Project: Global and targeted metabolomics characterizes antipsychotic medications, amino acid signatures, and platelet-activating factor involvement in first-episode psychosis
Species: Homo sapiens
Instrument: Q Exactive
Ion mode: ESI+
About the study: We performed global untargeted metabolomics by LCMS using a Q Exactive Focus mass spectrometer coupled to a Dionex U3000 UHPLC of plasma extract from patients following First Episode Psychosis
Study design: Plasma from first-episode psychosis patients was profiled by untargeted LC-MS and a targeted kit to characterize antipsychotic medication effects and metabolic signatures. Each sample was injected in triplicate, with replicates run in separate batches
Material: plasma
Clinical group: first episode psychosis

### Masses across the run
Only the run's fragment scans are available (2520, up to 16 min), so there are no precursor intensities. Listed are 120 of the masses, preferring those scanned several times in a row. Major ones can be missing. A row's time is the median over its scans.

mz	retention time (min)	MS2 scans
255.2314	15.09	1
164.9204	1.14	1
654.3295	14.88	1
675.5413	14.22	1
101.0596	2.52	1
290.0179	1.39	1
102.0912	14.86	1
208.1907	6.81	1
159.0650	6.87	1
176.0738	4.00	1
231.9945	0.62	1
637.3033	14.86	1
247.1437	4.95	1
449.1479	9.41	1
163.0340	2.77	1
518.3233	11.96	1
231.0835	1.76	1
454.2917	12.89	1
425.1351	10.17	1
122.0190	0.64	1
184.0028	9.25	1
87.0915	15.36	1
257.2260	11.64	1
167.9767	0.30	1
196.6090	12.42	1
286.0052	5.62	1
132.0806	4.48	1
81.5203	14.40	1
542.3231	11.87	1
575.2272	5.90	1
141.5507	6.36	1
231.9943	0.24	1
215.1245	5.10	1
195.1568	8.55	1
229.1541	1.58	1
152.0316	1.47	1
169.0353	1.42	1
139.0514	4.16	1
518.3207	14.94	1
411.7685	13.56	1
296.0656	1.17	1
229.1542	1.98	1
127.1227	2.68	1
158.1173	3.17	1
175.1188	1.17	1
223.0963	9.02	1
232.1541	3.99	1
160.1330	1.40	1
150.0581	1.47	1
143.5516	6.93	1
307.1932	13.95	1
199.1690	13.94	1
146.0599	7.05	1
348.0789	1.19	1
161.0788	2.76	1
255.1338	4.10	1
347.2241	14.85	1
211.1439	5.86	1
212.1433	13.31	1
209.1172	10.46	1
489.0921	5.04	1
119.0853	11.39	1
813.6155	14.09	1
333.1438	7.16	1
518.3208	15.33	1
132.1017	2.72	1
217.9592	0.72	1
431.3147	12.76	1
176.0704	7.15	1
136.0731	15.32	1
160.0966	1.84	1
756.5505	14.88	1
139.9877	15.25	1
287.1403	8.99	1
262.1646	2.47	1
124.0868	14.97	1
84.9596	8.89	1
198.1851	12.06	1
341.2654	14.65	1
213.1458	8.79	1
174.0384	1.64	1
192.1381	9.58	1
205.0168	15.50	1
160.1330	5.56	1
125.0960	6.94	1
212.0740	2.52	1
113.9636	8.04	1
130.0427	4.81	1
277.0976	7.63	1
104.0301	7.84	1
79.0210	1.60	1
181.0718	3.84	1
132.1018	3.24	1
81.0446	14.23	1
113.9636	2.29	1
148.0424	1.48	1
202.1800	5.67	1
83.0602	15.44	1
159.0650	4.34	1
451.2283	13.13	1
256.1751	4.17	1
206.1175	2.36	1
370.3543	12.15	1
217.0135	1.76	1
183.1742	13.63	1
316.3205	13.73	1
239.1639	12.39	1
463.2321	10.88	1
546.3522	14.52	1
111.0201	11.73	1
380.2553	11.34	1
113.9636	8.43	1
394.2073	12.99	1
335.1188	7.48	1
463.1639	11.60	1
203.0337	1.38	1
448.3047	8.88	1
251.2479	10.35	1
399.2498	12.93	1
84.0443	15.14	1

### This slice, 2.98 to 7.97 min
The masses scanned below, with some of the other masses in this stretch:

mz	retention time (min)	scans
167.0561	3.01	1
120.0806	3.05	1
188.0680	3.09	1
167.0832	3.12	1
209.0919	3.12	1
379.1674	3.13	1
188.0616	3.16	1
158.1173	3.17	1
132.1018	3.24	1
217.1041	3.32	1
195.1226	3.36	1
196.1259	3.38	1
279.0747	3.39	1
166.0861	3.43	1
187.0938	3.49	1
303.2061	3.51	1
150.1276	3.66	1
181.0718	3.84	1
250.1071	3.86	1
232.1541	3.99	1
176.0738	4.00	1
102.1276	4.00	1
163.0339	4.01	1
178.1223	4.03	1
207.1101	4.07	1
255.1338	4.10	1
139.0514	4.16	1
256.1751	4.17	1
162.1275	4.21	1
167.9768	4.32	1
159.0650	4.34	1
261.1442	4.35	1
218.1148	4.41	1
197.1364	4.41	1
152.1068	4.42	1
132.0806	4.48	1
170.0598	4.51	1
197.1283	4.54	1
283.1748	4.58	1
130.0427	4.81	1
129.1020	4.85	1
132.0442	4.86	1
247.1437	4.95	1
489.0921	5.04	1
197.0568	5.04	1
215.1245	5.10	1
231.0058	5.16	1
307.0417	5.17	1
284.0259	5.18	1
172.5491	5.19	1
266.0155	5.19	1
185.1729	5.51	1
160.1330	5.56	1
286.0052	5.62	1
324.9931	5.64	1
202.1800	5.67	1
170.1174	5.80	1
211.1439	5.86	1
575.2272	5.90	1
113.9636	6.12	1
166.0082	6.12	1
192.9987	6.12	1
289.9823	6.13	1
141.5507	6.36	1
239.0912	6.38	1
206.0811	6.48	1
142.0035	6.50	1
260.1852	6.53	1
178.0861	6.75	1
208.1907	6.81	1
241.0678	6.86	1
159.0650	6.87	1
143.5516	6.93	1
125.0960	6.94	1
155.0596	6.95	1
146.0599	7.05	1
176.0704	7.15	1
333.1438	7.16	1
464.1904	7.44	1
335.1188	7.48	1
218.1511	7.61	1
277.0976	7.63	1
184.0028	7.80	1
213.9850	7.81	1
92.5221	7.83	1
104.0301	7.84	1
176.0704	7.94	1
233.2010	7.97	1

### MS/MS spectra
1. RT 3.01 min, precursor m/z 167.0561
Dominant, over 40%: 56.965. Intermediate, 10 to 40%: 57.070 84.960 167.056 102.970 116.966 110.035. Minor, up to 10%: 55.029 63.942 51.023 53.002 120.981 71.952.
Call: C6H7N4O2+; most likely C6H6N4O2 as [M+H]+. No structure assigned. Some main peaks are unassigned, so the spectrum may be mixed.

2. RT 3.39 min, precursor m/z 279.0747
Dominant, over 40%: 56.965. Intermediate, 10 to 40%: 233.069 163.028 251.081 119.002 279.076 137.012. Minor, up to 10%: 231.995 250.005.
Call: Reads as calcium adduct ion (CaC9H19O7+).

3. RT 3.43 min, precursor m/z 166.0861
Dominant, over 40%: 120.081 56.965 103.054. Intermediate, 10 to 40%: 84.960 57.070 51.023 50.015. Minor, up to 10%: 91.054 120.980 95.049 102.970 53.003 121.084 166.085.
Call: [M+H]+ of C9H11NO2: Phenylalanine, NC(Cc1ccccc1)C(=O)O.
Peak formulas, by exact mass:
166.085 = C9H12NO2+ precursor
120.081 = C8H10N+ phenylalanine immonium
103.054 = C8H7+ (loss of CH5NO2)
95.049 = C6H7O+ (loss of C3H5NO)
91.054 = C7H7+ benzyl/tropylium
57.070 = C4H9+
53.003 = C3HO+
51.023 = C4H3+
50.015 = C4H2+•
Chance of each structure for C9H11NO2 [M+H]+:
Phenylalanine, NC(Cc1ccccc1)C(=O)O (92%)
other (8%)

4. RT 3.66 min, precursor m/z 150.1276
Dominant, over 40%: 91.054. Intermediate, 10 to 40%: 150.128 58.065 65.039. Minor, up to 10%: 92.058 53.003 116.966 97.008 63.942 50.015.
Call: [M]+ of C10H16N; best candidate, uncertain: Benzyltrimethylammonium, C[N+](C)(C)Cc1ccccc1.
Peak formulas, by exact mass:
150.128 = C10H16N+ precursor
91.054 = C7H7+ (loss of C3H9N)
65.039 = C5H5+ (loss of C5H11N)
58.065 = C3H8N+ (loss of C7H8)
Chance of each structure for C10H16N [M]+:
Benzyltrimethylammonium, C[N+](C)(C)Cc1ccccc1 (61%)
other (39%)

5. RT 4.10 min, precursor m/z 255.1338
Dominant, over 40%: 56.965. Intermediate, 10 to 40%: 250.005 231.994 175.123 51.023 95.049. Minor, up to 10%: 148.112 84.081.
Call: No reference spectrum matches. No formula scored well. Low-mass fragments fit 148.112 C10H14N+, 95.049 C6H7O+, 51.023 C4H3+.

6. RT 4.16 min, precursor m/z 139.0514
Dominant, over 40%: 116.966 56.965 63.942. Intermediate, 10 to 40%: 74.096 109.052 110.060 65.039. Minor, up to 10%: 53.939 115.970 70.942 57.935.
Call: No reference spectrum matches. No formula scored well. Low-mass fragments fit 65.039 C5H5+.

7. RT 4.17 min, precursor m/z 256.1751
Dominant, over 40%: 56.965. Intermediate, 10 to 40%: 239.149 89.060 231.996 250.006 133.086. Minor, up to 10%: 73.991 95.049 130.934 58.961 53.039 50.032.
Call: Composition C10H26NO6+; not identified further. Some main peaks are unassigned, so the spectrum may be mixed.

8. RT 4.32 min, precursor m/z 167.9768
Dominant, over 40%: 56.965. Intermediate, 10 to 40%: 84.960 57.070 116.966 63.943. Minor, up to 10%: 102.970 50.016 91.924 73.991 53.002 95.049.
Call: Reads as inorganic or metal-containing ion.

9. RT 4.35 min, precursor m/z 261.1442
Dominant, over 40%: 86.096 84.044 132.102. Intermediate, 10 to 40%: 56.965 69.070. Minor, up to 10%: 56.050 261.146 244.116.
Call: Tentatively gamma-Glutamylleucine, CC(C)CC(NC(=O)CCC(N)C(=O)O)C(=O)O or a related isomer (C11H20N2O5, [M+H]+).
Peak formulas, by exact mass:
261.146 = C11H21N2O5+ precursor
132.102 = C6H14NO2+
86.096 = C5H12N+
84.044 = C4H6NO+
69.070 = C5H9+
56.050 = C3H6N+

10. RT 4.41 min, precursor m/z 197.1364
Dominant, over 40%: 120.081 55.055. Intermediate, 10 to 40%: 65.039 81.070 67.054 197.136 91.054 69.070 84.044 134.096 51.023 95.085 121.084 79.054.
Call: Best ion formula, uncertain: C11H18NO2+. What was isolated is the M+1 isotope of that ion.

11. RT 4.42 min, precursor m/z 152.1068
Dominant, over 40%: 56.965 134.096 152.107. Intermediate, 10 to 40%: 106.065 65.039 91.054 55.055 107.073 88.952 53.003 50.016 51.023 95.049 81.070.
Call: C9H14NO+; most likely C9H13NO as [M+H]+. No structure assigned.
Peak formulas, by exact mass:
152.107 = C9H14NO+ precursor
134.096 = C9H12N+ (loss of H2O)
107.073 = C7H9N+•
106.065 = C7H8N+ (loss of C2H6O)
95.049 = C6H7O+ (loss of C3H7N)
91.054 = C7H7+ (loss of C2H7NO)
81.070 = C6H9+ (loss of C3H5NO)
65.039 = C5H5+ (loss of C4H9NO)
55.055 = C4H7+ (loss of C5H7NO)
53.003 = C3HO+ (loss of C6H13N)
51.023 = C4H3+
50.016 = C4H2+•

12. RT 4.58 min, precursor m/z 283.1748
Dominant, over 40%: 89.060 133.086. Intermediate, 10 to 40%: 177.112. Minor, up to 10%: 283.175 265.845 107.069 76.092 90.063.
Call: Likely Hexaethylene glycol, OCCOCCOCCOCCOCCOCCO (C12H26O7, [M+H]+).
Peak formulas, by exact mass:
283.175 = C12H27O7+ precursor
177.112 = C8H17O4+ (piece *CCOCCOCCOCCO)
133.086 = C6H13O3+ (piece *CCOCCOCCO)
107.069 = C4H11O3+ (piece *OCCOCCO)
89.060 = C4H9O2+ (piece *CCOCCO)
Chance of each structure for C12H26O7 [M+H]+:
Hexaethylene glycol, OCCOCCOCCOCCOCCOCCO (82%)
other (18%)

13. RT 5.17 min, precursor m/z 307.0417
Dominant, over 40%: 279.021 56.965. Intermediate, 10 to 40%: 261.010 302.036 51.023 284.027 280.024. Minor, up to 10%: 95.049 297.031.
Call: Reads as metal adduct ion.

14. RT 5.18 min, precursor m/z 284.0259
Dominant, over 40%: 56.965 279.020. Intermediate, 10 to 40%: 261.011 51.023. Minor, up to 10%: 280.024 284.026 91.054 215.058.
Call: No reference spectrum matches. No formula scored well. Low-mass fragments fit 51.023 C4H3+.

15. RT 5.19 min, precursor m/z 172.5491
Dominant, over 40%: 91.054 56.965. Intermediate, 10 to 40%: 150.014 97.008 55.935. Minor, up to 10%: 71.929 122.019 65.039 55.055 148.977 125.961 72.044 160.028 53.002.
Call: Reads as inorganic or metal-containing ion. A better scan would help confirm this.

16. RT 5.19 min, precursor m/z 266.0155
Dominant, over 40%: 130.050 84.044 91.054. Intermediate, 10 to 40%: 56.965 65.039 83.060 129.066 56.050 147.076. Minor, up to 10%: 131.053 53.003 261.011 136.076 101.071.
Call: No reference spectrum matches. No formula scored well. Low-mass fragments fit 130.050 C5H8NO3+, 129.066 C5H9N2O2+, 84.044 C4H6NO+, 83.060 C4H7N2+, 65.039 C5H5+, 56.050 C3H6N+.

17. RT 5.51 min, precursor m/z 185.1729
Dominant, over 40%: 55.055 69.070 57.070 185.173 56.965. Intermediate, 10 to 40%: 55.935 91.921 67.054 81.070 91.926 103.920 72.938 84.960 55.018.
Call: Best ion formula, uncertain: C11H22NO+. What was isolated is the M+1 isotope of that ion.

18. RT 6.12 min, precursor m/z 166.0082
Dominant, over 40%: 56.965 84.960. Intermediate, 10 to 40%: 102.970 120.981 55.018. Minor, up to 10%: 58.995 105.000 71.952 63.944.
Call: Reads as inorganic or metal-containing ion.

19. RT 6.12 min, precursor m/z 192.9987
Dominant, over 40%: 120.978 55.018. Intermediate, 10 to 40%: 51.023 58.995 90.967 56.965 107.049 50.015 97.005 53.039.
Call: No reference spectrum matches. Tentative formulas, best first: C6H9O3S2+ 0.65. Under C6H9O3S2+: peaks explained: 120.978 C3H5OS2+, 90.967 C2H3S2+, 58.995 C2H3S+, 55.018 C3H3O+, 53.039 C4H5+, 51.023 C4H3+.

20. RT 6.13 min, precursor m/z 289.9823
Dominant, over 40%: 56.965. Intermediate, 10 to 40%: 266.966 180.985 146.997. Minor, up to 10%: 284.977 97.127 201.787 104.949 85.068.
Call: Reads as inorganic or metal-containing ion.

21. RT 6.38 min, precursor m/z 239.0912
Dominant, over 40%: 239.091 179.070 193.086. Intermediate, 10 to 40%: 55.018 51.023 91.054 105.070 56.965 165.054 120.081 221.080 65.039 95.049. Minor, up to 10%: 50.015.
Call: Level 4: C12H14O5 | [M+H]+.
Peak formulas, by exact mass:
239.091 = C12H15O5+ precursor
221.080 = C12H13O4+ (loss of H2O)
193.086 = C11H13O3+ (loss of CH2O2)
179.070 = C10H11O3+ (loss of C2H4O2)
165.054 = C9H9O3+ (loss of C3H6O2)
105.070 = C8H9+
95.049 = C6H7O+
91.054 = C7H7+
65.039 = C5H5+
55.018 = C3H3O+
51.023 = C4H3+
50.015 = C4H2+•

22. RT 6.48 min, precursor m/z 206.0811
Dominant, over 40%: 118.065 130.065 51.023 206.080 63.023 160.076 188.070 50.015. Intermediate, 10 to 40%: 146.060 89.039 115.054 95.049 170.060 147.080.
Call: C11H11NO3, [M+H]+: Indolelactic acid or an isomer (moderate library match). O=C(O)C(O)Cc1c[nH]c2ccccc12.
Peak formulas, by exact mass:
206.080 = C11H12NO3+ precursor
188.070 = C11H10NO2+ (loss of H2O)
170.060 = C11H8NO+ (loss of 2 H2O)
160.076 = C10H10NO+ (loss of CH2O2)
146.060 = C9H8NO+ (loss of C2H4O2)
130.065 = C9H8N+ (loss of C2H4O3)
118.065 = C8H8N+ (loss of C3H4O3)
115.054 = C9H7+ (loss of C2H5NO3)

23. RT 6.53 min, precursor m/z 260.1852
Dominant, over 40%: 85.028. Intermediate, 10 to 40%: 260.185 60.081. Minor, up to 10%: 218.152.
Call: Composition C13H26NO4+; not identified further.
Peak formulas, by exact mass:
260.185 = C13H26NO4+ precursor
85.028 = C4H5O2+
60.081 = C3H10N+

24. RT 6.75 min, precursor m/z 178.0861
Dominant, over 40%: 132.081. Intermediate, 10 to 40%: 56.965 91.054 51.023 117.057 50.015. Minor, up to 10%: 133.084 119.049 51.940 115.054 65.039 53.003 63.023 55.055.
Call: C10H12NO2+; most likely C10H11NO2 as [M+H]+. No structure assigned.
Peak formulas, by exact mass:
132.081 = C9H10N+ (loss of CH2O2)
119.049 = C8H7O+ (loss of C2H5NO)
117.057 = C8H7N+•
115.054 = C9H7+ (loss of CH5NO2)
91.054 = C7H7+ (loss of C3H5NO2)
65.039 = C5H5+
63.023 = C5H3+
55.055 = C4H7+
53.003 = C3HO+
51.023 = C4H3+
50.015 = C4H2+•

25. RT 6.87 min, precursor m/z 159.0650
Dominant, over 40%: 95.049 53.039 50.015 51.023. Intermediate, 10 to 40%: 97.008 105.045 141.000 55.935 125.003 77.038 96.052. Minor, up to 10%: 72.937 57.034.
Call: Composition C7H11O4+; not identified further. May be an in-source fragment.
Peak formulas, by exact mass:
95.049 = C6H7O+ (loss of CH2O2 + H2O)
77.038 = C6H5+
57.034 = C3H5O+
53.039 = C4H5+
51.023 = C4H3+
50.015 = C4H2+•

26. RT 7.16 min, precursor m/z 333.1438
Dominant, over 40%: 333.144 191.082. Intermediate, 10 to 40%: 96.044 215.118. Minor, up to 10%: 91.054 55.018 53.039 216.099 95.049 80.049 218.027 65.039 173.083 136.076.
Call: Composition C17H21N2O5+; not identified further. A better scan would help confirm this.
Peak formulas, by exact mass:
333.144 = C17H21N2O5+ precursor
215.118 = C13H15N2O+
191.082 = C10H11N2O2+
173.083 = C11H11NO+•
136.076 = C8H10NO+
96.044 = C5H6NO+
95.049 = C6H7O+
91.054 = C7H7+
80.049 = C5H6N+
65.039 = C5H5+
55.018 = C3H3O+
53.039 = C4H5+
Chance of each structure for C17H20N2O5 [M+H]+:
Cc1ccc2c(c1)N1C(=O)OCC1CCN(C(=O)CCC(=O)O)C2 (12%)
other (88%)

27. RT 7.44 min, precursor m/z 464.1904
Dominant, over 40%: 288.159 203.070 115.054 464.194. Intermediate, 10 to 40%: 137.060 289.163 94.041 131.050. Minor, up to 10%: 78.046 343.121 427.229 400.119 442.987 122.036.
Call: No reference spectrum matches. Tentative formulas, best first: C23H30NO9+ 0.82. Under C23H30NO9+: fragments: 288.159 C17H22NO3+, 203.070 C12H11O3+, 137.060 C8H9O2+, 131.050 C9H7O+, 115.054 C9H7+. Mass differences fit C6H8O6 to 288.159.

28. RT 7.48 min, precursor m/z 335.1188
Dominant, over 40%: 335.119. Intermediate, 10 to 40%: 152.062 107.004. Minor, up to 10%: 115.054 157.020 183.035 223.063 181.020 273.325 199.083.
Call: Composition C21H20O2P+; not identified further.

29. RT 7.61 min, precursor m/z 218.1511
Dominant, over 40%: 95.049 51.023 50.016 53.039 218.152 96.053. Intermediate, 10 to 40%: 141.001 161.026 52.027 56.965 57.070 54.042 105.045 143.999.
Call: C12H21NNaO+; most likely C12H21NO as [M+Na]+. No structure assigned. Another ion of the same compound would help confirm this.
Peak formulas, by exact mass:
218.152 = C12H21NNaO+ precursor
95.049 = C6H7O+
57.070 = C4H9+
53.039 = C4H5+
51.023 = C4H3+
50.016 = C4H2+•

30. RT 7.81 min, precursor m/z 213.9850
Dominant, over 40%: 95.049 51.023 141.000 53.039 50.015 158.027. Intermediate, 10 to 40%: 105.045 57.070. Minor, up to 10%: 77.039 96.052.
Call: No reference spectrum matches. No formula scored well.

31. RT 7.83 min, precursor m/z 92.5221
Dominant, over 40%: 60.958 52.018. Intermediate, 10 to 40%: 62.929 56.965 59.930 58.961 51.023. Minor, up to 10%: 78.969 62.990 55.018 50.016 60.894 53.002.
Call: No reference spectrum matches. No formula scored well.

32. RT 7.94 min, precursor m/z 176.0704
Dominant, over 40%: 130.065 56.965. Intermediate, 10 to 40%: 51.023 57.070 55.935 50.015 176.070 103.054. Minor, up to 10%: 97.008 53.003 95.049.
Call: C10H10NO2+; most likely C10H9NO2 as [M+H]+. No structure assigned.
Peak formulas, by exact mass:
176.070 = C10H10NO2+ precursor
130.065 = C9H8N+ (loss of CH2O2)
103.054 = C8H7+ (loss of C2H3NO2)
95.049 = C6H7O+ (loss of C4H3NO)
53.003 = C3HO+
51.023 = C4H3+
50.015 = C4H2+•
Chance of each structure for C10H9NO2 [M+H]+:
Indole-3-acetic acid, O=C(O)Cc1c[nH]c2ccccc12 (39%)
other (61%)

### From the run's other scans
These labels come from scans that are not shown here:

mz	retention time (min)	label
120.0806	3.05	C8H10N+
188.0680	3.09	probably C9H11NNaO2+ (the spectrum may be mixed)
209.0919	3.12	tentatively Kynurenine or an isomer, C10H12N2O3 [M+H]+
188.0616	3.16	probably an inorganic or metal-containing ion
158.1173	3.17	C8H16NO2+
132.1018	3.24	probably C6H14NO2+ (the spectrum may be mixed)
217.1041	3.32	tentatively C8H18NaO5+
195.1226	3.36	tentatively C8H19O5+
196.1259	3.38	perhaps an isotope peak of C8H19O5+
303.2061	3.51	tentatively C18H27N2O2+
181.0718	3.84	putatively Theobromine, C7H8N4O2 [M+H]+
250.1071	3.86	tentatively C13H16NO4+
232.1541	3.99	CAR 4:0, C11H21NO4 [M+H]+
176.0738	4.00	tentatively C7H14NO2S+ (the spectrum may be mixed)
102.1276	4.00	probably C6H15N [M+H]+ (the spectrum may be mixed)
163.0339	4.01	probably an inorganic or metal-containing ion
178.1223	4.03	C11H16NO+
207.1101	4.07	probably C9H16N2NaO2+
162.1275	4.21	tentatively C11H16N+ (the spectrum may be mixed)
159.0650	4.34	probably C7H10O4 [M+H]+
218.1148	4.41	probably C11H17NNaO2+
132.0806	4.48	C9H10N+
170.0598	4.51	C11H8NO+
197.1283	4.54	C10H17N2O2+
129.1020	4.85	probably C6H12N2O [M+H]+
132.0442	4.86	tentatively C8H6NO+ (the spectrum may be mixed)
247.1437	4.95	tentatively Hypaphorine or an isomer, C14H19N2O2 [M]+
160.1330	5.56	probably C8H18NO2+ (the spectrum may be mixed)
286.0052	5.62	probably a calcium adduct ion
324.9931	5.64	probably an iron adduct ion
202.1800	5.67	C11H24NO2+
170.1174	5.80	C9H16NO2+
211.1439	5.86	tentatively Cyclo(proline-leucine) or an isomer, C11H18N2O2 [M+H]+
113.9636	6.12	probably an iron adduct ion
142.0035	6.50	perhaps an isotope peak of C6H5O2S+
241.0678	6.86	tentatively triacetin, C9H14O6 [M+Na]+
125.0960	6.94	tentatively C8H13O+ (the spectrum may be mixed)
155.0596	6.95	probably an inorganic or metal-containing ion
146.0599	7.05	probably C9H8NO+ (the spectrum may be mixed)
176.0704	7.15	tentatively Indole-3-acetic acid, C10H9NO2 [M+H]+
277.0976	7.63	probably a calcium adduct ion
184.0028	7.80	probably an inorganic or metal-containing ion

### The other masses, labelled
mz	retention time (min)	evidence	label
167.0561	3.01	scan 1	probably C6H6N4O2 [M+H]+ (the spectrum may be mixed)
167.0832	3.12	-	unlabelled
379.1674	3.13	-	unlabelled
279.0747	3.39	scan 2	probably a calcium adduct ion
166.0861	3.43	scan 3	Phenylalanine, C9H11NO2 [M+H]+
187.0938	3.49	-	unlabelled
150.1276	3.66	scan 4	tentatively Benzyltrimethylammonium, C10H16N [M]+, usually a lab contaminant
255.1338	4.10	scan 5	unlabelled
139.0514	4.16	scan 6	unlabelled
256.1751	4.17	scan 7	probably C10H26NO6+ (the spectrum may be mixed)
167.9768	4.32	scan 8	probably an inorganic or metal-containing ion
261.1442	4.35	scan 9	tentatively gamma-Glutamylleucine or an isomer, C11H20N2O5 [M+H]+
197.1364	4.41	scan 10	perhaps an isotope peak of C11H18NO2+
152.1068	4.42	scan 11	probably C9H13NO [M+H]+
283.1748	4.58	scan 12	likely Hexaethylene glycol, C12H26O7 [M+H]+, usually a lab contaminant
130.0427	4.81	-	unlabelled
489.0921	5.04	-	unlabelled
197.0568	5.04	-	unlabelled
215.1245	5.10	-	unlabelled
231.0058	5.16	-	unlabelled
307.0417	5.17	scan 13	probably a metal adduct ion
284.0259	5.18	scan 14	unlabelled
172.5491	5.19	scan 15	probably an inorganic or metal-containing ion
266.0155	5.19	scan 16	unlabelled
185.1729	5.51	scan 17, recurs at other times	perhaps an isotope peak of C11H22NO+ (perhaps background, or a peak's tail)
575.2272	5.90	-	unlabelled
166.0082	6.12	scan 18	probably an inorganic or metal-containing ion
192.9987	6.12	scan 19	unlabelled
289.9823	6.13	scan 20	probably an inorganic or metal-containing ion
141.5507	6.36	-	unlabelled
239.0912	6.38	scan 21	probably C12H14O5 [M+H]+
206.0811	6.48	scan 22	tentatively Indolelactic acid or an isomer, C11H11NO3 [M+H]+
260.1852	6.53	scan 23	C13H26NO4+
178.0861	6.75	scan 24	probably C10H11NO2 [M+H]+
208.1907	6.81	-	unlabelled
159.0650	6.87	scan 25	C7H11O4+
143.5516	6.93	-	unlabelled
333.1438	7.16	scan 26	probably C17H21N2O5+
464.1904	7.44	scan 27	unlabelled
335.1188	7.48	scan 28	probably C21H20O2P+
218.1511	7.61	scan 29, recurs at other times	probably C12H21NO [M+Na]+ (perhaps background, or a peak's tail)
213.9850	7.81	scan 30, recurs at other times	unlabelled (perhaps background, or a peak's tail)
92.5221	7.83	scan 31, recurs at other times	unlabelled (perhaps background, or a peak's tail)
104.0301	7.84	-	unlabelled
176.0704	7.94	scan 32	probably C10H9NO2 [M+H]+
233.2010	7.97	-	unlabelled